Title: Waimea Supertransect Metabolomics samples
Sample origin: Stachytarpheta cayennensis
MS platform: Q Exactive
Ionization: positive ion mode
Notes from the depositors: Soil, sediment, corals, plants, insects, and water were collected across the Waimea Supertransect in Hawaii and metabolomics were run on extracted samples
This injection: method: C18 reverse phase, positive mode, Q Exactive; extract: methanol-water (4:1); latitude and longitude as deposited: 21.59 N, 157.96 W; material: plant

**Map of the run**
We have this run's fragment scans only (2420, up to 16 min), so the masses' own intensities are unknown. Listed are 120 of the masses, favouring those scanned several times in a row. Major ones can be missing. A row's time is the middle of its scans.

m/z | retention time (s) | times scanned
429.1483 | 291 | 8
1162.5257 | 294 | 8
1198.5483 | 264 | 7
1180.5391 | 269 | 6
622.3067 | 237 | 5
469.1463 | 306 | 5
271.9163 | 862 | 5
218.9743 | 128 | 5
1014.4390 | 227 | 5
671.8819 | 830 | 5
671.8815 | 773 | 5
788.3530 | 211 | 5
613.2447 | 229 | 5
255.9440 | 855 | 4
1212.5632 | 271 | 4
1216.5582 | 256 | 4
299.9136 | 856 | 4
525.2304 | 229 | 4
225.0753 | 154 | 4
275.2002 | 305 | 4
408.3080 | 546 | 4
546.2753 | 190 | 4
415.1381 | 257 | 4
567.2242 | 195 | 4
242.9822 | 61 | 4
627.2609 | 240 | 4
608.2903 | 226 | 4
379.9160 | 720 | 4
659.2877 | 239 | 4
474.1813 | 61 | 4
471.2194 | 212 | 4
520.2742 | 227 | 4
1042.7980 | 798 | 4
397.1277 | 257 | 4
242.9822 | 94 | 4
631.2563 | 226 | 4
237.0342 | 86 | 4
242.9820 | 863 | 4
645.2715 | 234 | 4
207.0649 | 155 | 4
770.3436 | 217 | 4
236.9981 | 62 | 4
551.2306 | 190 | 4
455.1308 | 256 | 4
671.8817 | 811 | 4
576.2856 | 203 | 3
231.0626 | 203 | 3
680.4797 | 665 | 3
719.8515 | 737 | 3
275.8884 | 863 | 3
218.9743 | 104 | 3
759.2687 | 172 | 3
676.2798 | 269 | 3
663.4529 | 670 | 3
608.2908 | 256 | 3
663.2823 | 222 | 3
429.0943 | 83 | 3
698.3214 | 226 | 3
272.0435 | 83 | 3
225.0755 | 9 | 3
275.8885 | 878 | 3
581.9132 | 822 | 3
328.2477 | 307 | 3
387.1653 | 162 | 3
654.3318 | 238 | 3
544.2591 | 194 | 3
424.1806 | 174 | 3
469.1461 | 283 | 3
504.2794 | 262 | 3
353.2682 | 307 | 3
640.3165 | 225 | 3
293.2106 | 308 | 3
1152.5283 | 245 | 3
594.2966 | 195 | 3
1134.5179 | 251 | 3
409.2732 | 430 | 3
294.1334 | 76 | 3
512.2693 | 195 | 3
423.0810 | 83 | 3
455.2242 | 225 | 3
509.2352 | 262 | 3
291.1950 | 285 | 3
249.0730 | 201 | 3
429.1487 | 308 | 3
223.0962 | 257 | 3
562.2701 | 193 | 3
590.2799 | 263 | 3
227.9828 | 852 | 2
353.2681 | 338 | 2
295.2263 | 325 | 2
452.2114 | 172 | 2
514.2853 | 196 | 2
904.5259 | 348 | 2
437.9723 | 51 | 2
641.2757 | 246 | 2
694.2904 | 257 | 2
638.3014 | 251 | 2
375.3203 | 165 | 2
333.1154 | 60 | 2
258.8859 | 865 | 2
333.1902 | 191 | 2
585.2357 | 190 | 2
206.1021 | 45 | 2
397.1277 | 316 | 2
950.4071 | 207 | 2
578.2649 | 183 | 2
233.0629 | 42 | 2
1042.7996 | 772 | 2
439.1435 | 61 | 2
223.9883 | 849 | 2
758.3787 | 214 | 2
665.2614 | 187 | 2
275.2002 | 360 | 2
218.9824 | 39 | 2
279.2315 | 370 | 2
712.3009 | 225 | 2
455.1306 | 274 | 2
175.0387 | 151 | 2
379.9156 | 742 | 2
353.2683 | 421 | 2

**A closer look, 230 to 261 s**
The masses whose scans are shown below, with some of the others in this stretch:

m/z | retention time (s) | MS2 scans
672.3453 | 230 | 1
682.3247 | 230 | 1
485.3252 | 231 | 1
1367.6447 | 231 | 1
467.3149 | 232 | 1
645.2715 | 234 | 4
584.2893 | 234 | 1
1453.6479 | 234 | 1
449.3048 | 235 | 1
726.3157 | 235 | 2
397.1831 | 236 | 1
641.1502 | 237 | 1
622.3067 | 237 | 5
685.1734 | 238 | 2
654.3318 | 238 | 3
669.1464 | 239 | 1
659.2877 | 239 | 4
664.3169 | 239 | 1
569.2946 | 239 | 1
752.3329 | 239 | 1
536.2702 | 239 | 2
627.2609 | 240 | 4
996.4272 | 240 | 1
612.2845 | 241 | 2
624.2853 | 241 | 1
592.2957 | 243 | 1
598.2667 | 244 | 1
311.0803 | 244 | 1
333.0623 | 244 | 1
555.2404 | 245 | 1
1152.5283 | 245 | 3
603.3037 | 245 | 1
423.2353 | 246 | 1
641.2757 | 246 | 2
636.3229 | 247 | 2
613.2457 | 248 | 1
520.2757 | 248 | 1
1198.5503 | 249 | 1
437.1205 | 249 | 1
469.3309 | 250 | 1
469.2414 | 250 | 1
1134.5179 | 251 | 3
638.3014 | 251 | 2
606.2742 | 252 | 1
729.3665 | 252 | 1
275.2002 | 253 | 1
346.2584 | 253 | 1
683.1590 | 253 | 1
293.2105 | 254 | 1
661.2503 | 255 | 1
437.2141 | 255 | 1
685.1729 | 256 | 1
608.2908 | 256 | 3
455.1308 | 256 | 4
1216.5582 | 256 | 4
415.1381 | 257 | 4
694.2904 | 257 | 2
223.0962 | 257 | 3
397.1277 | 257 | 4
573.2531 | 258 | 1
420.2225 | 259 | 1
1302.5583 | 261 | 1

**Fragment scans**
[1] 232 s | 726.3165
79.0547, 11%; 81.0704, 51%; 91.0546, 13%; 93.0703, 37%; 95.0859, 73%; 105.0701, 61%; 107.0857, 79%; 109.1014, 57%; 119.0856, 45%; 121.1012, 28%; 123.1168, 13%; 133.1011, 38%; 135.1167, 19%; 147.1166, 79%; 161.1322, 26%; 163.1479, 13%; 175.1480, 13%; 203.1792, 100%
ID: Candidate ion formulas, none certain: C31H52NO18+, score 0.90. If right, neutral C31H48O18, [M+NH4]+. Under C31H52NO18+: peaks explained: 203.1792 C15H23+, 175.1480 C13H19+, 163.1479 C12H19+, 161.1322 C12H17+, 147.1166 C11H15+, 135.1167 C10H15+, 133.1011 C10H13+, 123.1168 C9H15+, 121.1012 C9H13+, 119.0856 C9H11+, 109.1014 C8H13+, 107.0857 C8H11+, 105.0701 C8H9+, 95.0859 C7H11+, 93.0703 C7H9+, 91.0546 C7H7+, 81.0704 C6H9+, 79.0547 C6H7+.

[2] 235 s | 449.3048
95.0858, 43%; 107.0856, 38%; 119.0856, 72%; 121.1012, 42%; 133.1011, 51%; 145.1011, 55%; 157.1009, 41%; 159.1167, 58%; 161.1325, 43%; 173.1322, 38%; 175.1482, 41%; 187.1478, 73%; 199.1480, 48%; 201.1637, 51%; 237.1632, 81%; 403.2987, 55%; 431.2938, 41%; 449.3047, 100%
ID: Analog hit: Dysolenticin B | CC(C)=CC1C=C(C2CCC3(C)C4=CCC5C(C)(C)C(=O)CCC5(C)C4CCC23C)C(=O)O1 | [M+H]+ | delta -2.0157 | -H2. That gives C30H40O3 ([M+H]+). The scaffold is a hypothesis.
Peaks:
449.3047 C30H41O3+ (precursor)
431.2938 C30H39O2+
403.2987 C29H39O+
237.1632 C18H21+
201.1637 C15H21+
199.1480 C15H19+
187.1478 C14H19+
175.1482 C13H19+
173.1322 C13H17+
161.1325 C12H17+
159.1167 C12H15+
157.1009 C12H13+
145.1011 C11H13+
133.1011 C10H13+
121.1012 C9H13+
119.0856 C9H11+
107.0856 C8H11+

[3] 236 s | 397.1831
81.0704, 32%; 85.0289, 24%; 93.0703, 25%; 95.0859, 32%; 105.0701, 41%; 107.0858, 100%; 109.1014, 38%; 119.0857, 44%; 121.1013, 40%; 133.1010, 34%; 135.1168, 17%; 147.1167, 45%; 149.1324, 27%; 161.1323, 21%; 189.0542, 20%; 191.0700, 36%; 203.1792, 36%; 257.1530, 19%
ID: Likely formula C20H28O8 ([M+H]+, ion C20H29O8+).
Peaks:
257.1530 C17H21O2+
203.1792 C15H23+
191.0700 C11H11O3+
189.0542 C11H9O3+
161.1323 C12H17+
149.1324 C11H17+
147.1167 C11H15+
135.1168 C10H15+
133.1010 C10H13+
121.1013 C9H13+
119.0857 C9H11+
109.1014 C8H13+
107.0858 C8H11+
105.0701 C8H9+
95.0859 C7H11+
93.0703 C7H9+
85.0289 C4H5O2+
81.0704 C6H9+

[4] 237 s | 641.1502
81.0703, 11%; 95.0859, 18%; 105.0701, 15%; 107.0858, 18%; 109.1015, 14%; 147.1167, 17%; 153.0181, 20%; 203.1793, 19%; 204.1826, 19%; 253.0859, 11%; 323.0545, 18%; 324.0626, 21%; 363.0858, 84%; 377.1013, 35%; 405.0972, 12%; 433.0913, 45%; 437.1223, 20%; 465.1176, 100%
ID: Likely formula C31H28O15 ([M+H]+, ion C31H29O15+).
Peaks:
465.1176 C25H21O9+
437.1223 C24H21O8+
433.0913 C24H17O8+
405.0972 C23H17O7+
377.1013 C22H17O6+
363.0858 C21H15O6+
324.0626 C18H12O6+•
323.0545 C18H11O6+
253.0859 C16H13O3+
153.0181 C7H5O4+
147.1167 C11H15+
109.1015 C8H13+
107.0858 C8H11+
105.0701 C8H9+
95.0859 C7H11+
81.0703 C6H9+

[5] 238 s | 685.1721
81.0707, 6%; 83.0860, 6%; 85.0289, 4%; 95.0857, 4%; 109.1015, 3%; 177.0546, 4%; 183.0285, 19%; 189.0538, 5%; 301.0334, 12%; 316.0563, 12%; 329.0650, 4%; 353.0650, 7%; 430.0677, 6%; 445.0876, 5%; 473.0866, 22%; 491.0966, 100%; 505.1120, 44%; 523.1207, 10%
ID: Losses from the precursor: C6H10O5 to 523.1207. Fragments with one fitting formula: 83.0860 C6H11+.

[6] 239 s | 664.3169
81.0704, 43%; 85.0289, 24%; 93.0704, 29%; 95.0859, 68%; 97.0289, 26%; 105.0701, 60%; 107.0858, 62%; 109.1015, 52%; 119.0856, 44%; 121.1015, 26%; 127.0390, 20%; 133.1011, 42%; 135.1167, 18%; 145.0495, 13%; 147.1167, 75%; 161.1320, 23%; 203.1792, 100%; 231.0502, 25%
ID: Likely formula C30H46O15 ([M+NH4]+, ion C30H50NO15+).
Peaks:
231.0502 C9H11O7+
203.1792 C15H23+
161.1320 C12H17+
147.1167 C11H15+
145.0495 C6H9O4+
135.1167 C10H15+
133.1011 C10H13+
127.0390 C6H7O3+
121.1015 C9H13+
119.0856 C9H11+
109.1015 C8H13+
107.0858 C8H11+
105.0701 C8H9+
97.0289 C5H5O2+
95.0859 C7H11+
93.0704 C7H9+
85.0289 C4H5O2+
81.0704 C6H9+

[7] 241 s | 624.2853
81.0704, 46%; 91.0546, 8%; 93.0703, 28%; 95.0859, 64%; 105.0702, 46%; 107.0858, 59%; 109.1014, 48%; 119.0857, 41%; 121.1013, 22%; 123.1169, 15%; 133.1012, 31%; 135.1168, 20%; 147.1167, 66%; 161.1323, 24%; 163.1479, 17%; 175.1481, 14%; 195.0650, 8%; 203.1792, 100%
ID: Likely formula C27H42O15 ([M+NH4]+, ion C27H46NO15+).
Peaks:
203.1792 C15H23+
195.0650 C10H11O4+
175.1481 C13H19+
163.1479 C12H19+
161.1323 C12H17+
147.1167 C11H15+
135.1168 C10H15+
133.1012 C10H13+
123.1169 C9H15+
121.1013 C9H13+
119.0857 C9H11+
109.1014 C8H13+
107.0858 C8H11+
105.0702 C8H9+
95.0859 C7H11+
93.0703 C7H9+
91.0546 C7H7+
81.0704 C6H9+

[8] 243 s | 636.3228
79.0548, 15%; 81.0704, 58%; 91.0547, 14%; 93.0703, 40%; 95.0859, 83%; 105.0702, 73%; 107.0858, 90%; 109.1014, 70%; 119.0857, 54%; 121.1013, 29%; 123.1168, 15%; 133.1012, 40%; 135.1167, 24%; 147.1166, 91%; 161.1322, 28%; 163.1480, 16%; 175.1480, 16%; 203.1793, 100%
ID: Likely formula C29H46O14 ([M+NH4]+, ion C29H50NO14+).
Peaks:
203.1793 C15H23+
175.1480 C13H19+
163.1480 C12H19+
161.1322 C12H17+
147.1166 C11H15+
135.1167 C10H15+
133.1012 C10H13+
123.1168 C9H15+
121.1013 C9H13+
119.0857 C9H11+
109.1014 C8H13+
107.0858 C8H11+
105.0702 C8H9+
95.0859 C7H11+
93.0703 C7H9+
91.0547 C7H7+
81.0704 C6H9+
79.0548 C6H7+

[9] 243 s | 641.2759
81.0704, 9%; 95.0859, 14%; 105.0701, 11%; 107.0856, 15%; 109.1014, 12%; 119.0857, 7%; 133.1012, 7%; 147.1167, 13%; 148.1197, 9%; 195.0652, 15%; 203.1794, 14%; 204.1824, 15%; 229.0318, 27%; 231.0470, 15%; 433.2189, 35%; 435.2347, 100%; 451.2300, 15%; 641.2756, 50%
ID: Best ion formula, uncertain: C29H46NaO14+.
Peaks:
641.2756 C29H46NaO14+ (precursor)
451.2300 C22H36NaO8+
435.2347 C22H36NaO7+
433.2189 C22H34NaO7+
231.0470 C7H12NaO7+
229.0318 C7H10NaO7+
203.1794 C15H23+
195.0652 C10H11O4+
147.1167 C11H15+
133.1012 C10H13+
119.0857 C9H11+
109.1014 C8H13+
107.0856 C8H11+
105.0701 C8H9+
95.0859 C7H11+
81.0704 C6H9+

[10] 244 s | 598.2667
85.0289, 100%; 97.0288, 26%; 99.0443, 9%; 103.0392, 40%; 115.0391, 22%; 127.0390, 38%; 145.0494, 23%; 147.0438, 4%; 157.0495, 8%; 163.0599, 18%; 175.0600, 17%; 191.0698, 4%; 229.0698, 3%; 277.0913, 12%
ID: Fragments with one fitting formula: 157.0495 C7H9O4+, 127.0390 C6H7O3+, 115.0391 C5H7O3+, 103.0392 C4H7O3+, 99.0443 C5H7O2+, 97.0288 C5H5O2+, 85.0289 C4H5O2+.

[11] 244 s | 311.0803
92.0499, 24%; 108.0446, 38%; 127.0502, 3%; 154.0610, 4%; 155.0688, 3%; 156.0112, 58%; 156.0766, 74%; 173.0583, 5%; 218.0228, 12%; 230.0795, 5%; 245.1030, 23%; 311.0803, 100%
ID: Level 2: Sulfadimethoxine | C12H14N4O4S | [M+H]+ | COc1cc(NS(=O)(=O)c2ccc(N)cc2)nc(OC)n1 Ambiguous: Sulfadoxine (COc1ncnc(NS(=O)(=O)c2ccc(N)cc2)c1OC) fits too. Compound class: Benzene and substituted derivatives.
Peaks:
311.0803 C12H15N4O4S+ (precursor)
245.1030 C12H13N4O2+
218.0228 C6H8N3O4S+
156.0766 C6H10N3O2+
156.0112 C6H6NO2S+
154.0610 C6H8N3O2+
127.0502 C5H7N2O2+
108.0446 C6H6NO+
92.0499 C6H6N+

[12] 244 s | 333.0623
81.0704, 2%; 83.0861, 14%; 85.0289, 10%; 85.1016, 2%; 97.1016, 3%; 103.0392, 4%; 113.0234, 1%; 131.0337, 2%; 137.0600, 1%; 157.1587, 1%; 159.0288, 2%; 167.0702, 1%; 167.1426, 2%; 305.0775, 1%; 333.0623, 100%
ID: Appears at about the same time as scan 11, and the two masses fit one molecule, C12H14N4O4S, as [M+H]+ there and [M+Na]+ here. [M+Na]+ of C12H14N4O4S, probably Sulfadimethoxine, COc1cc(NS(=O)(=O)c2ccc(N)cc2)nc(OC)n1. Class: Benzene and substituted derivatives. Another ion of the same compound would help confirm this.
Peaks:
333.0623 C12H14N4NaO4S+ (precursor)
167.0702 C9H11O3+
159.0288 C5H4N4NaO+
137.0600 C8H9O2+
113.0234 C5H5O3+
103.0392 C4H7O3+
85.0289 C4H5O2+
83.0861 C6H11+
81.0704 C6H9+

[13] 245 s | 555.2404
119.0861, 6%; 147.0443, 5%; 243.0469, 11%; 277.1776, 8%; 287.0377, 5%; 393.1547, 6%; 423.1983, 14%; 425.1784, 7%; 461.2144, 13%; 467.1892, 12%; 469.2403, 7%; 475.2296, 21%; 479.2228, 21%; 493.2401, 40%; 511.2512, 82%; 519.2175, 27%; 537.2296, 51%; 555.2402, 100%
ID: Likely formula C25H40O12 ([M+Na]+, ion C25H40NaO12+). Another ion of the same compound would help confirm this.
Peaks:
555.2402 C25H40NaO12+ (precursor)
537.2296 C25H38NaO11+
511.2512 C24H40NaO10+
493.2401 C24H38NaO9+
475.2296 C24H36NaO8+
469.2403 C22H38NaO9+
467.1892 C21H32NaO10+
461.2144 C23H34NaO8+
425.1784 C19H30NaO9+
423.1983 C20H32NaO8+
287.0377 C9H12NaO9+
277.1776 C15H26NaO3+
243.0469 C8H12NaO7+
147.0443 C9H7O2+
119.0861 C9H11+

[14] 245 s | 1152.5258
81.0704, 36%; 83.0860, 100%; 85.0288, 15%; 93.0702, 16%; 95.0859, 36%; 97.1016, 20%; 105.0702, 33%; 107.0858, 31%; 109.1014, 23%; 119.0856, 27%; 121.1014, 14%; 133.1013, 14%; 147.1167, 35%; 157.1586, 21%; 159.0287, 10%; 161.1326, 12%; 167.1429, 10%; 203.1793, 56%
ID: Fragments with one fitting formula: 167.1429 C11H19O+, 161.1326 C12H17+, 157.1586 C10H21O+, 147.1167 C11H15+, 133.1013 C10H13+, 121.1014 C9H13+, 119.0856 C9H11+, 109.1014 C8H13+, 107.0858 C8H11+, 105.0702 C8H9+, 97.1016 C7H13+, 95.0859 C7H11+, 93.0702 C7H9+, 85.0288 C4H5O2+, 83.0860 C6H11+, 81.0704 C6H9+.

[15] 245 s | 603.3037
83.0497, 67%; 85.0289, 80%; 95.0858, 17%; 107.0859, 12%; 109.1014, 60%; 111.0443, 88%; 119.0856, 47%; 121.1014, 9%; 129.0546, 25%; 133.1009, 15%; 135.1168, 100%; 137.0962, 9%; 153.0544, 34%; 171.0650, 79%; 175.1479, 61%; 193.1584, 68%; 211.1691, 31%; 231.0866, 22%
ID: Fragments with one fitting formula: 153.0544 C8H9O3+, 137.0962 C9H13O+, 135.1168 C10H15+, 133.1009 C10H13+, 129.0546 C6H9O3+, 121.1014 C9H13+, 119.0856 C9H11+, 111.0443 C6H7O2+, 109.1014 C8H13+, 107.0859 C8H11+, 95.0858 C7H11+, 85.0289 C4H5O2+, 83.0497 C5H7O+.

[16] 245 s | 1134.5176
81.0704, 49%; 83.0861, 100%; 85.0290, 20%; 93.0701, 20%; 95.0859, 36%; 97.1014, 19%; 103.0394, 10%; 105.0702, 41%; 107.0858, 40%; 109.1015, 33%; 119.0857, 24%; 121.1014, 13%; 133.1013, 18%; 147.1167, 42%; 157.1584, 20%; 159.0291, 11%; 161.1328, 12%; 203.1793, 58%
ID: Fragments with one fitting formula: 161.1328 C12H17+, 159.0291 C6H7O5+, 157.1584 C10H21O+, 147.1167 C11H15+, 133.1013 C10H13+, 121.1014 C9H13+, 119.0857 C9H11+, 109.1015 C8H13+, 107.0858 C8H11+, 105.0702 C8H9+, 103.0394 C4H7O3+, 97.1014 C7H13+, 95.0859 C7H11+, 93.0701 C7H9+, 85.0290 C4H5O2+, 83.0861 C6H11+, 81.0704 C6H9+.

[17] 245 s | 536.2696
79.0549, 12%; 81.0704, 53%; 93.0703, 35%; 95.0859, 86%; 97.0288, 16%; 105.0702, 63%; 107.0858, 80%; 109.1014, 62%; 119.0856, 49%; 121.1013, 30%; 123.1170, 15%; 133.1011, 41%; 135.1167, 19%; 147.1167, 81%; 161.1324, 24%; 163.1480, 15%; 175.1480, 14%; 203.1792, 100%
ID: Likely formula C24H38O12 ([M+NH4]+, ion C24H42NO12+).
Peaks:
203.1792 C15H23+
175.1480 C13H19+
163.1480 C12H19+
161.1324 C12H17+
147.1167 C11H15+
135.1167 C10H15+
133.1011 C10H13+
123.1170 C9H15+
121.1013 C9H13+
119.0856 C9H11+
109.1014 C8H13+
107.0858 C8H11+
105.0702 C8H9+
97.0288 C5H5O2+
95.0859 C7H11+
93.0703 C7H9+
81.0704 C6H9+
79.0549 C6H7+

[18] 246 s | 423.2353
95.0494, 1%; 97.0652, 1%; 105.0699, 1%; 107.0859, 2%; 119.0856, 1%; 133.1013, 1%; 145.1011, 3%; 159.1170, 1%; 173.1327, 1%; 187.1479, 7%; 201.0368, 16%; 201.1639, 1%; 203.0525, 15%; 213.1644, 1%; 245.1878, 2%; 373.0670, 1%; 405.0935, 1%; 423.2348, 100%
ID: Likely formula C21H36O7 ([M+Na]+, ion C21H36NaO7+).
Peaks:
423.2348 C21H36NaO7+ (precursor)
245.1878 C15H26NaO+
213.1644 C16H21+
203.0525 C6H12NaO6+
201.1639 C15H21+
201.0368 C6H10NaO6+
187.1479 C14H19+
173.1327 C13H17+
159.1170 C12H15+
145.1011 C11H13+
133.1013 C10H13+
119.0856 C9H11+
107.0859 C8H11+
105.0699 C8H9+
97.0652 C6H9O+
95.0494 C6H7O+

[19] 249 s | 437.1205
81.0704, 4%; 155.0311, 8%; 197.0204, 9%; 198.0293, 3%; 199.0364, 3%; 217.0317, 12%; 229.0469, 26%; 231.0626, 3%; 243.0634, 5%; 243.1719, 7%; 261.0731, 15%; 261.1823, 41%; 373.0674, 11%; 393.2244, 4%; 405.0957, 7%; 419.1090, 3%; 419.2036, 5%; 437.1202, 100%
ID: Likely formula C22H22O8 ([M+Na]+, ion C22H22NaO8+).
Peaks:
437.1202 C22H22NaO8+ (precursor)
405.0957 C21H18NaO7+
261.0731 C12H14NaO5+
243.0634 C12H12NaO4+
231.0626 C11H12NaO4+
229.0469 C11H10NaO4+
217.0317 C6H10NaO7+
199.0364 C10H8NaO3+
197.0204 C10H6NaO3+
155.0311 C5H8NaO4+
81.0704 C6H9+

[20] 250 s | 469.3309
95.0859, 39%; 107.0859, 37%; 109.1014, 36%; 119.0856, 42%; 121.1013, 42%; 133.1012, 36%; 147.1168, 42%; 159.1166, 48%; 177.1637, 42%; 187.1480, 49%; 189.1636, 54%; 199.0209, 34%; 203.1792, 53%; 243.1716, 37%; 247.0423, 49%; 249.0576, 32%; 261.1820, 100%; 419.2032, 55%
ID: The ion is C30H45O4+. Class: Prenol lipids.
Peaks:
203.1792 C15H23+
189.1636 C14H21+
187.1480 C14H19+
177.1637 C13H21+
159.1166 C12H15+
147.1168 C11H15+
133.1012 C10H13+
121.1013 C9H13+
119.0856 C9H11+
109.1014 C8H13+
107.0859 C8H11+
95.0859 C7H11+

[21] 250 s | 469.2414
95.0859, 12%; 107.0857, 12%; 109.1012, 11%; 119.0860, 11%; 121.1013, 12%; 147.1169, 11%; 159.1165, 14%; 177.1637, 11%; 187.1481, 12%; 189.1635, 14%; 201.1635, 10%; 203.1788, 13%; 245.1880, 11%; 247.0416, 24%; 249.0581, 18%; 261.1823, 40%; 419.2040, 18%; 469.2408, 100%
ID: Fragments with one fitting formula: 159.1165 C12H15+, 147.1169 C11H15+, 121.1013 C9H13+, 119.0860 C9H11+, 109.1012 C8H13+, 107.0857 C8H11+, 95.0859 C7H11+.

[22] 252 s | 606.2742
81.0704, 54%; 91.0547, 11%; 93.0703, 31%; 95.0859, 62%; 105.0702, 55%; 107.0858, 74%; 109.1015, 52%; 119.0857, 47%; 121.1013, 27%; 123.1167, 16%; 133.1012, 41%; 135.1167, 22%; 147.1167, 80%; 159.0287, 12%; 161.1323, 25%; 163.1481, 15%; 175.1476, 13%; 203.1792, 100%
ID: Likely formula C27H40O14 ([M+NH4]+, ion C27H44NO14+).
Peaks:
203.1792 C15H23+
175.1476 C13H19+
163.1481 C12H19+
161.1323 C12H17+
159.0287 C6H7O5+
147.1167 C11H15+
135.1167 C10H15+
133.1012 C10H13+
123.1167 C9H15+
121.1013 C9H13+
119.0857 C9H11+
109.1015 C8H13+
107.0858 C8H11+
105.0702 C8H9+
95.0859 C7H11+
93.0703 C7H9+
91.0547 C7H7+
81.0704 C6H9+

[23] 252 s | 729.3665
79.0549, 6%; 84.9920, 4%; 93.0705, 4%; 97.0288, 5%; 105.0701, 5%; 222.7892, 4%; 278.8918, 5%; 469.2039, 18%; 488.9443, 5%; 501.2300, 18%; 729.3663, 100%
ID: Best ion formula, uncertain: C34H58NaO15+. This scan alone may not settle the call.
Peaks:
729.3663 C34H58NaO15+ (precursor)
501.2300 C22H38NaO11+
469.2039 C21H34NaO10+
105.0701 C8H9+
97.0288 C5H5O2+
93.0705 C7H9+
84.9920 C3HO3+
79.0549 C6H7+

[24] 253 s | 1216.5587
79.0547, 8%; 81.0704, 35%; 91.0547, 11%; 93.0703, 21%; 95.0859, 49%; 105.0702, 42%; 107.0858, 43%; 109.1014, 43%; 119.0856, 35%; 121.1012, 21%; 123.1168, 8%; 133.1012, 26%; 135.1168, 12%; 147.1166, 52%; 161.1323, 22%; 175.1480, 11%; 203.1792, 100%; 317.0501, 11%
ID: Fragments with one fitting formula: 161.1323 C12H17+, 147.1166 C11H15+, 135.1168 C10H15+, 133.1012 C10H13+, 123.1168 C9H15+, 121.1012 C9H13+, 119.0856 C9H11+, 109.1014 C8H13+, 107.0858 C8H11+, 105.0702 C8H9+, 95.0859 C7H11+, 93.0703 C7H9+, 91.0547 C7H7+, 81.0704 C6H9+, 79.0547 C6H7+.

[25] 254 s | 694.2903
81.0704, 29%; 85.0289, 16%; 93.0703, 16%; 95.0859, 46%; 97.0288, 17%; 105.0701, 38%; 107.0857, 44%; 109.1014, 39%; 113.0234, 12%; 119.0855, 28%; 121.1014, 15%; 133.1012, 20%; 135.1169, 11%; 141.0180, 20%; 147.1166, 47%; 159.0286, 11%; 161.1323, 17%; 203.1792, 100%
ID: Best ion formula, uncertain: C30H48NO17+. Another ion of the same compound would help confirm this.
Peaks:
203.1792 C15H23+
161.1323 C12H17+
159.0286 C6H7O5+
147.1166 C11H15+
141.0180 C6H5O4+
135.1169 C10H15+
133.1012 C10H13+
121.1014 C9H13+
119.0855 C9H11+
113.0234 C5H5O3+
109.1014 C8H13+
107.0857 C8H11+
105.0701 C8H9+
97.0288 C5H5O2+
95.0859 C7H11+
93.0703 C7H9+
85.0289 C4H5O2+
81.0704 C6H9+

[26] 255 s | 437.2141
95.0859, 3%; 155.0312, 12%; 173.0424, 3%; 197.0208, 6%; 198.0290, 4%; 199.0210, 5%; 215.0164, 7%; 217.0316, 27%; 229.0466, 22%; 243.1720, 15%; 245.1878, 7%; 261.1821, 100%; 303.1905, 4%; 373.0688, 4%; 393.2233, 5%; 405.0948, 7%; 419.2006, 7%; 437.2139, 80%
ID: Likely formula C21H34O8 ([M+Na]+, ion C21H34NaO8+).
Peaks:
437.2139 C21H34NaO8+ (precursor)
261.1821 C15H26NaO2+
245.1878 C15H26NaO+
243.1720 C15H24NaO+
217.0316 C6H10NaO7+
215.0164 C6H8NaO7+
199.0210 C6H8NaO6+
155.0312 C5H8NaO4+

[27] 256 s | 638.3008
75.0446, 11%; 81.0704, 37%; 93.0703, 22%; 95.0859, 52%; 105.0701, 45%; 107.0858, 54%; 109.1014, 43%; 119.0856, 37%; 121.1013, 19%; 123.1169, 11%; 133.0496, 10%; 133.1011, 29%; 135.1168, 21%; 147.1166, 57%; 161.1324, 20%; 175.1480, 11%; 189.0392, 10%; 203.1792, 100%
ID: Likely formula C28H44O15 ([M+NH4]+, ion C28H48NO15+).
Peaks:
203.1792 C15H23+
189.0392 C7H9O6+
175.1480 C13H19+
161.1324 C12H17+
147.1166 C11H15+
135.1168 C10H15+
133.1011 C10H13+
133.0496 C5H9O4+
123.1169 C9H15+
121.1013 C9H13+
119.0856 C9H11+
109.1014 C8H13+
107.0858 C8H11+
105.0701 C8H9+
95.0859 C7H11+
93.0703 C7H9+
81.0704 C6H9+
75.0446 C3H7O2+

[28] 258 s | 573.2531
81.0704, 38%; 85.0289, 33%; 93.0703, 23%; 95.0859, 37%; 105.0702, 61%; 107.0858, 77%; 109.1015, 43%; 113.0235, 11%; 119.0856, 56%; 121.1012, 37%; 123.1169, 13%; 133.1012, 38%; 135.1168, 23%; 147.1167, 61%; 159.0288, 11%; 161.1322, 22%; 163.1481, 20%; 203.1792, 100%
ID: Best ion formula, uncertain: C27H41O13+.
Peaks:
203.1792 C15H23+
163.1481 C12H19+
161.1322 C12H17+
159.0288 C6H7O5+
147.1167 C11H15+
135.1168 C10H15+
133.1012 C10H13+
123.1169 C9H15+
121.1012 C9H13+
119.0856 C9H11+
113.0235 C5H5O3+
109.1015 C8H13+
107.0858 C8H11+
105.0702 C8H9+
95.0859 C7H11+
93.0703 C7H9+
85.0289 C4H5O2+
81.0704 C6H9+

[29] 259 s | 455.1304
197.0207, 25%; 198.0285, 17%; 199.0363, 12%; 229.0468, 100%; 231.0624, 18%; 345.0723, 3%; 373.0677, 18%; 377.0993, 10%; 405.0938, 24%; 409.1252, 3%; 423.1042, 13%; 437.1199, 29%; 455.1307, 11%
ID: Best ion formula, uncertain: C22H24NaO9+.
Peaks:
455.1307 C22H24NaO9+ (precursor)
437.1199 C22H22NaO8+
423.1042 C21H20NaO8+
377.0993 C20H18NaO6+
231.0624 C11H12NaO4+
229.0468 C11H10NaO4+
199.0363 C10H8NaO3+
198.0285 C10H7NaO3+•
197.0207 C10H6NaO3+

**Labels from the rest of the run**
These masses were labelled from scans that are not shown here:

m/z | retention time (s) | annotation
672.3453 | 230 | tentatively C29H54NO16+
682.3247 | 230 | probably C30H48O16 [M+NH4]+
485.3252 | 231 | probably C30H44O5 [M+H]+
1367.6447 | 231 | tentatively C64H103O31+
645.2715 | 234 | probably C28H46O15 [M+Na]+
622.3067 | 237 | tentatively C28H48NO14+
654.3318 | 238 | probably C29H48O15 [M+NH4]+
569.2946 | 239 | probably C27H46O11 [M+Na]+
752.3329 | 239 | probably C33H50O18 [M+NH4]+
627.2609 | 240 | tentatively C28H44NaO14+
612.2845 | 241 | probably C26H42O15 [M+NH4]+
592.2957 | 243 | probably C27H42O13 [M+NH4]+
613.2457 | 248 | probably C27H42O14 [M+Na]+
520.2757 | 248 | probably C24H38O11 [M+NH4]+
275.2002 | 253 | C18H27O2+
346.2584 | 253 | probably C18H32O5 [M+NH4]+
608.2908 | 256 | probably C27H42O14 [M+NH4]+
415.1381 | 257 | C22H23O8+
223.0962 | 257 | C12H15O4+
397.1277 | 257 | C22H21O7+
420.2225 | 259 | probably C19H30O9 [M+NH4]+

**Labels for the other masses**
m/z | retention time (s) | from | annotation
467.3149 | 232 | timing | probably [M+H-H2O]+ of the molecule that gives 485.3252 (C30H44O5)
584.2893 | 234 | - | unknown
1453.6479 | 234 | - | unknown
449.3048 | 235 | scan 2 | probably C30H40O3 [M+H]+
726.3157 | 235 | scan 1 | unknown
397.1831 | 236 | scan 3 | probably C20H28O8 [M+H]+
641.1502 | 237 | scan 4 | probably C31H28O15 [M+H]+
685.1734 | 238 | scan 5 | unknown
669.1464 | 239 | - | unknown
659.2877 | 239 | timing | probably [M+Na]+ of the molecule that gives 654.3318 (C29H48O15)
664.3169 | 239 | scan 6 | probably C30H46O15 [M+NH4]+
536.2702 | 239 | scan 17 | probably C24H38O12 [M+NH4]+
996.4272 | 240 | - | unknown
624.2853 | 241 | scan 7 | probably C27H42O15 [M+NH4]+
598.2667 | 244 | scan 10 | unknown
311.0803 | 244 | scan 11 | putatively Sulfadimethoxine or an isomer, C12H14N4O4S [M+H]+, often an added standard
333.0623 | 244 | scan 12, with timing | probably [M+Na]+ of the molecule that gives 311.0803 (putatively Sulfadimethoxine or an isomer), often an added standard
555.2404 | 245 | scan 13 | probably C25H40O12 [M+Na]+
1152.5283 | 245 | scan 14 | unknown
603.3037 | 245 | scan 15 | unknown
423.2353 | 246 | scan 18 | probably C21H36O7 [M+Na]+
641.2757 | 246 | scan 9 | tentatively C29H46NaO14+
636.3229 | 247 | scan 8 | probably C29H46O14 [M+NH4]+
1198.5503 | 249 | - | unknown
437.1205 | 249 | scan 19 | probably C22H22O8 [M+Na]+
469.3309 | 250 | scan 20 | C30H45O4+
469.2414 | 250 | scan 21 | unknown
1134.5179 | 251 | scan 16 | unknown
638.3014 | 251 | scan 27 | probably C28H44O15 [M+NH4]+
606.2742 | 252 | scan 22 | probably C27H40O14 [M+NH4]+
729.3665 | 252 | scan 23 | tentatively C34H58NaO15+
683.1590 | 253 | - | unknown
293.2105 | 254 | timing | probably [M+H-2H2O]+ of the molecule that gives 346.2584 (C18H32O5)
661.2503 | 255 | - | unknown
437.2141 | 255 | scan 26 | probably C21H34O8 [M+Na]+
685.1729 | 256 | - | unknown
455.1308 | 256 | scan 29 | tentatively C22H24NaO9+
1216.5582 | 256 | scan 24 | unknown
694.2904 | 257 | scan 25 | tentatively C30H48NO17+
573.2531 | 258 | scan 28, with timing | probably [M+H-H2O]+ of the molecule that gives 608.2908 (C27H42O14)
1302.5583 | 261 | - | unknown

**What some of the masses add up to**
- At 231 s, 2 masses probably come from one molecule, C30H44O5: 485.3252 [M+H]+ and 467.3149 [M+H-H2O]+.
- At 238 s, 2 masses probably come from one molecule, C29H48O15: 654.3318 [M+NH4]+ and 659.2877 [M+Na]+.
- At 244 s, 2 masses probably come from one molecule, putatively Sulfadimethoxine or an isomer (C12H14N4O4S), often an added standard: 311.0803 [M+H]+ and 333.0623 [M+Na]+.
- At 253 s, 2 masses probably come from one molecule, C18H32O5: 346.2584 [M+NH4]+ and 293.2105 [M+H-2H2O]+.
- At 256 s, 2 masses probably come from one molecule, C27H42O14: 608.2908 [M+NH4]+ and 573.2531 [M+H-H2O]+.